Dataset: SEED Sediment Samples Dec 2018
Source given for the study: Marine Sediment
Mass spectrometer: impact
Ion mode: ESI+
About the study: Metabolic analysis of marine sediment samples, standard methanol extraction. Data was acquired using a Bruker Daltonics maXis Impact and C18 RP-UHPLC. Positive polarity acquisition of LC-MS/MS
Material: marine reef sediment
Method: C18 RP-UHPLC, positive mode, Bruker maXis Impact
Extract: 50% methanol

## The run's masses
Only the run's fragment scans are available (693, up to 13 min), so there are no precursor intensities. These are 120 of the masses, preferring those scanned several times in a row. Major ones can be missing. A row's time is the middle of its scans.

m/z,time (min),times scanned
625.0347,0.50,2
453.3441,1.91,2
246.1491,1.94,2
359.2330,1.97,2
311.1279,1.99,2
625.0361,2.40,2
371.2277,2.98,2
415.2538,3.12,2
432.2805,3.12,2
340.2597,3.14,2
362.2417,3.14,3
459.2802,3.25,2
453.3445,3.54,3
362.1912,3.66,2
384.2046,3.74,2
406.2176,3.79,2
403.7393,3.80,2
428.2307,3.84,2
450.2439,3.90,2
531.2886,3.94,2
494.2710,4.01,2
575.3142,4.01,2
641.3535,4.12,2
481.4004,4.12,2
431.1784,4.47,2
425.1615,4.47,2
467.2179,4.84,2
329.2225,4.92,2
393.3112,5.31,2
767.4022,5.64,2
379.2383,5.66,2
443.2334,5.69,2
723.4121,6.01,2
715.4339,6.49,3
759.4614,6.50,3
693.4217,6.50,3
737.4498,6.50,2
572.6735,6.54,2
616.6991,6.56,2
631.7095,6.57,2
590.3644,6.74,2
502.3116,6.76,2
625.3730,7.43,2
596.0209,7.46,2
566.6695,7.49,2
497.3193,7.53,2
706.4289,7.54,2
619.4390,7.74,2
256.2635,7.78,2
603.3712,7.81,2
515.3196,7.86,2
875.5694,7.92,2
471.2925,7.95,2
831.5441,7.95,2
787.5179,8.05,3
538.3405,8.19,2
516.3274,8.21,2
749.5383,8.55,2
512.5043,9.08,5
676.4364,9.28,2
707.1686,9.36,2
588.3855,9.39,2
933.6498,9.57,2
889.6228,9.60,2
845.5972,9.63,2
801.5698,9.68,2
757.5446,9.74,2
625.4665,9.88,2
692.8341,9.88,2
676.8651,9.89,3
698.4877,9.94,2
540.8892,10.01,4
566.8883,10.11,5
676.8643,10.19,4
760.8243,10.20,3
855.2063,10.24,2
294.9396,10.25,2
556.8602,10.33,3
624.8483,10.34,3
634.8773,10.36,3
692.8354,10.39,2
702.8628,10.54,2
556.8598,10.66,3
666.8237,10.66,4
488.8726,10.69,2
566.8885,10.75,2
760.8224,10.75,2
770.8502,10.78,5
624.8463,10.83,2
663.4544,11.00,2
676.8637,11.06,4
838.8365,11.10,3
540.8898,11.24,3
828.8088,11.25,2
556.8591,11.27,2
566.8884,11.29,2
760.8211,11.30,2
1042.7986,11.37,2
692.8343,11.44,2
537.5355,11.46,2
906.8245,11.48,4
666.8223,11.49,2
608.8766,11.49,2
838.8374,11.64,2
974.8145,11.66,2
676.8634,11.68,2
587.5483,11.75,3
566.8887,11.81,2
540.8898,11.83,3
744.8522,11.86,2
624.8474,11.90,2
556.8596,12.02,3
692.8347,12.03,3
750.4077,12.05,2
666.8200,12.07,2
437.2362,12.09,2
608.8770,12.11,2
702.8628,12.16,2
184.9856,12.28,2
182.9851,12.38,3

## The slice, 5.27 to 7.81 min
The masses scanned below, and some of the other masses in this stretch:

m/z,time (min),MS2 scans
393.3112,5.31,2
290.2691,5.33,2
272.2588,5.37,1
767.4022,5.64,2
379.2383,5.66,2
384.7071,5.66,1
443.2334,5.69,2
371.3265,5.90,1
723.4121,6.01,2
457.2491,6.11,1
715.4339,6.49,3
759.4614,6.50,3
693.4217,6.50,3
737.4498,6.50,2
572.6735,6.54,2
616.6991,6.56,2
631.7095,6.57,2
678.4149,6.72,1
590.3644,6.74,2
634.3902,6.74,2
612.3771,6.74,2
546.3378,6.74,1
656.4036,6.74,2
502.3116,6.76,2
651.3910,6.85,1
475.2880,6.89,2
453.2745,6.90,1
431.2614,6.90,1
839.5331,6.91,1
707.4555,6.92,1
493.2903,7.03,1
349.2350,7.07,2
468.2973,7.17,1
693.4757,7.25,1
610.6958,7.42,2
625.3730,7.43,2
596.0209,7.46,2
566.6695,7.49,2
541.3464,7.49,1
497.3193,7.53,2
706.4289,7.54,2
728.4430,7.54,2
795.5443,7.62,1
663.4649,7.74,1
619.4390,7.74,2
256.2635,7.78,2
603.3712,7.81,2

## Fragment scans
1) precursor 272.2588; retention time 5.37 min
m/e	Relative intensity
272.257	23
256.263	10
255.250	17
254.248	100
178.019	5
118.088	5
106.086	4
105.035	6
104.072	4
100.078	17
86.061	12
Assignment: Tentative composition C16H34NO2+. This scan alone may not settle the call.
Peak assignments:
  106.086 = C4H12NO2+
  254.248 = C16H32NO+ (H2O lost)
  272.257 = C16H34NO2+ (precursor)

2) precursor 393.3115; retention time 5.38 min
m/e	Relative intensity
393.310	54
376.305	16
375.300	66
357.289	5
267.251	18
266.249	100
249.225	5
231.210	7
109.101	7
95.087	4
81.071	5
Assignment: The ion is C23H41N2O3+.

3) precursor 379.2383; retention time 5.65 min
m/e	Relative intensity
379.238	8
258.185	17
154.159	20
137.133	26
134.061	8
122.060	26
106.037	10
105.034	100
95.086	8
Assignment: Tentatively N-[(5-benzamido-1,3,3-trimethylcyclohexyl)methyl]benzamide, CC1(C)CC(NC(=O)c2ccccc2)CC(C)(CNC(=O)c2ccccc2)C1 (C24H30N2O2, [M+H]+). Class: Benzene and substituted derivatives.
Chance of each structure for C24H30N2O2 [M+H]+:
  0.65 N-[(5-benzamido-1,3,3-trimethylcyclohexyl)methyl]benzamide, CC1(C)CC(NC(=O)c2ccccc2)CC(C)(CNC(=O)c2ccccc2)C1
  0.04 N-[4-(2-benzamidopropan-2-yl)-1-methylcyclohexyl]benzamide, CC1(NC(=O)c2ccccc2)CCC(C(C)(C)NC(=O)c2ccccc2)CC1
  0.31 other
Peak assignments:
  95.086 = C7H11+
  105.034 = C7H5O+
  122.060 = C7H8NO+
  137.133 = C10H17+
  154.159 = C10H20N+
  258.185 = C17H24NO+
  379.238 = C24H31N2O2+ (precursor)

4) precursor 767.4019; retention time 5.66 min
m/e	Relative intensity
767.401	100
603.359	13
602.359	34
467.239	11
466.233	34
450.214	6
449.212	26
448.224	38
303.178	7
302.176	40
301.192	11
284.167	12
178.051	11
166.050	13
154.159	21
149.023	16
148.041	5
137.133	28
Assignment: Likely formula C44H54N4O8 ([M+H]+, ion C44H55N4O8+).
Peak assignments:
  137.133 = C10H17+
  149.023 = C8H5O3+
  154.159 = C10H20N+
  166.050 = C8H8NO3+
  449.212 = C31H29O3+
  466.233 = C26H32N3O5+
  467.239 = C23H35N2O8+
  602.359 = C36H48N3O5+
  767.401 = C44H55N4O8+ (precursor)

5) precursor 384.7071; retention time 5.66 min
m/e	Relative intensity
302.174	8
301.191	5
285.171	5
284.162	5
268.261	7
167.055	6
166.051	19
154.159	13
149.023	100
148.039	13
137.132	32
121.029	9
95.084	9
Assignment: By mass alone: 154.159 C10H20N+, 137.132 C10H17+. No confident formula. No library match.

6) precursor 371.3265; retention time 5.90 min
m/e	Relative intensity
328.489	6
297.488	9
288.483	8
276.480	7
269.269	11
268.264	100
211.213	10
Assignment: The ion is C21H43N2O3+.
Peak assignments:
  268.264 = C17H34NO+

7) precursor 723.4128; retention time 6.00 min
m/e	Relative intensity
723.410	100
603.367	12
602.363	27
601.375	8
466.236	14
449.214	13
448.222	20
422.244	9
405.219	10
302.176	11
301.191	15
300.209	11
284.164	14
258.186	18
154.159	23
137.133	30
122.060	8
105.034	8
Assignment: Likely formula C43H54N4O6 ([M+H]+, ion C43H55N4O6+).
Peak assignments:
  105.034 = C7H5O+
  122.060 = C7H8NO+
  137.133 = C10H17+
  154.159 = C10H20N+
  258.186 = C17H24NO+
  284.164 = C18H22NO2+
  300.209 = C20H28O2+•
  301.191 = C18H25N2O2+
  302.176 = C18H24NO3+
  405.219 = C28H27N3+•
  422.244 = C25H32N3O3+
  448.222 = C26H30N3O4+
  601.375 = C36H49N4O4+
  602.363 = C41H48NO3+
  723.410 = C43H55N4O6+ (precursor)

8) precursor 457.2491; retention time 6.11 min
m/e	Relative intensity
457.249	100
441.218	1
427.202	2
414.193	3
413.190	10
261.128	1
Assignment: The ion is C29H33N2O3+.

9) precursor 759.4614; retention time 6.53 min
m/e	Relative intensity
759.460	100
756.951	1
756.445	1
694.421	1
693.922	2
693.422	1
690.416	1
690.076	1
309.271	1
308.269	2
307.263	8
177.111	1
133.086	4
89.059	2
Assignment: By mass alone: 133.086 C6H13O3+, 89.059 C4H9O2+. Commonly read as 133.086 (polyethylene glycol unit), 89.059 (polyethylene glycol unit), though other structures fit. No confident formula. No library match.

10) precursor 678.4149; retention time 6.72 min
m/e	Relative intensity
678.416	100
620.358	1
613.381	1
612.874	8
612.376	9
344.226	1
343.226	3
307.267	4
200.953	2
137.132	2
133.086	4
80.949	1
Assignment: By mass alone: 137.132 C10H17+, 133.086 C6H13O3+. Commonly read as 133.086 (polyethylene glycol unit), though other structures fit. No confident formula. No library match.

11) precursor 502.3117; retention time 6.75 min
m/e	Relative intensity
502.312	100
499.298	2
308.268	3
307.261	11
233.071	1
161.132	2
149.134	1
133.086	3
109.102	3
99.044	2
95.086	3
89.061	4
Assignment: By mass alone: 161.132 C12H17+, 133.086 C6H13O3+, 109.102 C8H13+, 99.044 C5H7O2+, 95.086 C7H11+. Commonly read as 133.086 (polyethylene glycol unit), though other structures fit. No confident formula. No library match.

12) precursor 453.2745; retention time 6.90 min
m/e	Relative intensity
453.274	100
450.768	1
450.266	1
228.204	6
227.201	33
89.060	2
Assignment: Tentatively Repaglinide, CCOc1cc(CC(=O)NC(CC(C)C)c2ccccc2N2CCCCC2)ccc1C(=O)O (C27H36N2O4, [M+H]+). This scan alone may not settle the call.
Chance of each structure for C27H36N2O4 [M+H]+:
  0.56 Repaglinide, CCOc1cc(CC(=O)NC(CC(C)C)c2ccccc2N2CCCCC2)ccc1C(=O)O
  0.44 other
Peak assignments:
  227.201 = C14H27O2+
  453.274 = C27H37N2O4+ (precursor)

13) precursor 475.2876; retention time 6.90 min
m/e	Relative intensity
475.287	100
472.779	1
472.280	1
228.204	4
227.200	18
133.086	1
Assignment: By mass alone: 133.086 C6H13O3+. Candidate ion formulas, none certain: C28H43O4S+ 0.08. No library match.

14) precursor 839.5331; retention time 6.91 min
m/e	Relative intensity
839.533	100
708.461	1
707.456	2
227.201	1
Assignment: [M+Na]+ of C40H80O16; a weak lead is CCCCCCCCCCCC(=O)OCCOCCOCCOCCOCCOCCOCCOCCOCCOCCOCCOCCOCCOCCO or something close to it.
Peak assignments:
  227.201 = C14H27O2+
  707.456 = C34H68NaO13+
  839.533 = C40H80NaO16+ (precursor)

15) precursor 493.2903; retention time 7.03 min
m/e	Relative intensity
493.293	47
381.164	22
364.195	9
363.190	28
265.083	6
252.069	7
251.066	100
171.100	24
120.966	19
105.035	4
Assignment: Likely formula C22H47O8P ([M+Na]+, ion C22H47NaO8P+).
Peak assignments:
  171.100 = C7H16NaO3+
  251.066 = C7H17NaO6P+
  363.190 = C15H33NaO6P+
  381.164 = C14H31NaO8P+
  493.293 = C22H47NaO8P+ (precursor)

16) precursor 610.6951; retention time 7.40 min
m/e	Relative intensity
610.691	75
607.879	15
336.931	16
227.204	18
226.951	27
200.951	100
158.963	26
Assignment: Likely inorganic or metal-containing ion.

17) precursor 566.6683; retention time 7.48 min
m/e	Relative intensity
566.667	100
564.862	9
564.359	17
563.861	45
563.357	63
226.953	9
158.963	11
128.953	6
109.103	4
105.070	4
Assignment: Likely inorganic or metal-containing ion. This scan alone may not settle the call.

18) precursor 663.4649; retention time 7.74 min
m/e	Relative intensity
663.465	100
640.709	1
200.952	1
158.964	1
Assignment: The ion is C33H68NaO11+. This ion alone may not settle the call.

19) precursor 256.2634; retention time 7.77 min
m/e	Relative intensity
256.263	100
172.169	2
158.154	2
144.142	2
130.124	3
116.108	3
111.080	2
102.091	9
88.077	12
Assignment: The ion is C16H34NO+. This scan alone may not settle the call.

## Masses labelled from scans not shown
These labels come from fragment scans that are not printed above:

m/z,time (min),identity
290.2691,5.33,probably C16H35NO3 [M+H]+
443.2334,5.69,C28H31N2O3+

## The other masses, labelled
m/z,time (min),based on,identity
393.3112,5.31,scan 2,probably C23H41N2O3+
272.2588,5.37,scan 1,tentatively C16H34NO2+
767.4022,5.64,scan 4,probably C44H54N4O8 [M+H]+
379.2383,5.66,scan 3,"tentatively N-[(5-benzamido-1,3,3-trimethylcyclohexyl)methyl]benzamide, C24H30N2O2 [M+H]+, usually a lab contaminant"
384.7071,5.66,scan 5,not assigned
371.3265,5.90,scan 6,C21H43N2O3+
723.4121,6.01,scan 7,probably C43H54N4O6 [M+H]+
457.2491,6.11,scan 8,probably C29H33N2O3+
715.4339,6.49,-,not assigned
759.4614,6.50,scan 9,not assigned
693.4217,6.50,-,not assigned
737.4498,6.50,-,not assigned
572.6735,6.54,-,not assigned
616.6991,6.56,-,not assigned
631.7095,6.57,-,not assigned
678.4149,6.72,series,"probably an ethoxylated polymer, in a series with steps of C2H4O"
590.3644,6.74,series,"probably an ethoxylated polymer, in a series with steps of C2H4O"
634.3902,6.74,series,"probably an ethoxylated polymer, in a series with steps of C2H4O"
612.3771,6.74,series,"probably an ethoxylated polymer, in a series with steps of C2H4O"
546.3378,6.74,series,"probably an ethoxylated polymer, in a series with steps of C2H4O"
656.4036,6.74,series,"probably an ethoxylated polymer, in a series with steps of C2H4O"
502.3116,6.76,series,"probably an ethoxylated polymer, in a series with steps of C2H4O"
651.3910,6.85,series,"probably an ethoxylated polymer, in a series with steps of C2H4O"
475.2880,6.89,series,"probably an ethoxylated polymer, in a series with steps of C2H4O"
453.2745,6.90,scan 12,"tentatively Repaglinide, C27H36N2O4 [M+H]+"
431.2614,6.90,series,"probably an ethoxylated polymer, in a series with steps of C2H4O"
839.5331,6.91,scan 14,"tentatively CCCCCCCCCCCC(=O)OCCOCCOCCOCCOCCOCCOCCOCCOCCOCCOCCOCCOCCOCCO or an isomer, C40H80O16 [M+Na]+, usually a lab contaminant"
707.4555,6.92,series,"probably an ethoxylated polymer, in a series with steps of C2H4O"
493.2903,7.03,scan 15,probably C22H47O8P [M+Na]+
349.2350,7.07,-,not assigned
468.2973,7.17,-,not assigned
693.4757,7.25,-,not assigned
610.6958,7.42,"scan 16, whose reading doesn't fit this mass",not assigned
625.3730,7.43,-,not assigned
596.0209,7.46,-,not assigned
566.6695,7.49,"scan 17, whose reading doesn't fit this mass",not assigned
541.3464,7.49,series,"probably an ethoxylated polymer, in a series with steps of C2H4O"
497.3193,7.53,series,"probably an ethoxylated polymer, in a series with steps of C2H4O"
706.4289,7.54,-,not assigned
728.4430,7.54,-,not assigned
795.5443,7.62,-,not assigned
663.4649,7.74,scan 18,probably C33H68NaO11+
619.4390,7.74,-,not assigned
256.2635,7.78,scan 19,probably C16H34NO+
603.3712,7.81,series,"probably an ethoxylated polymer, in a series with steps of C2H4O"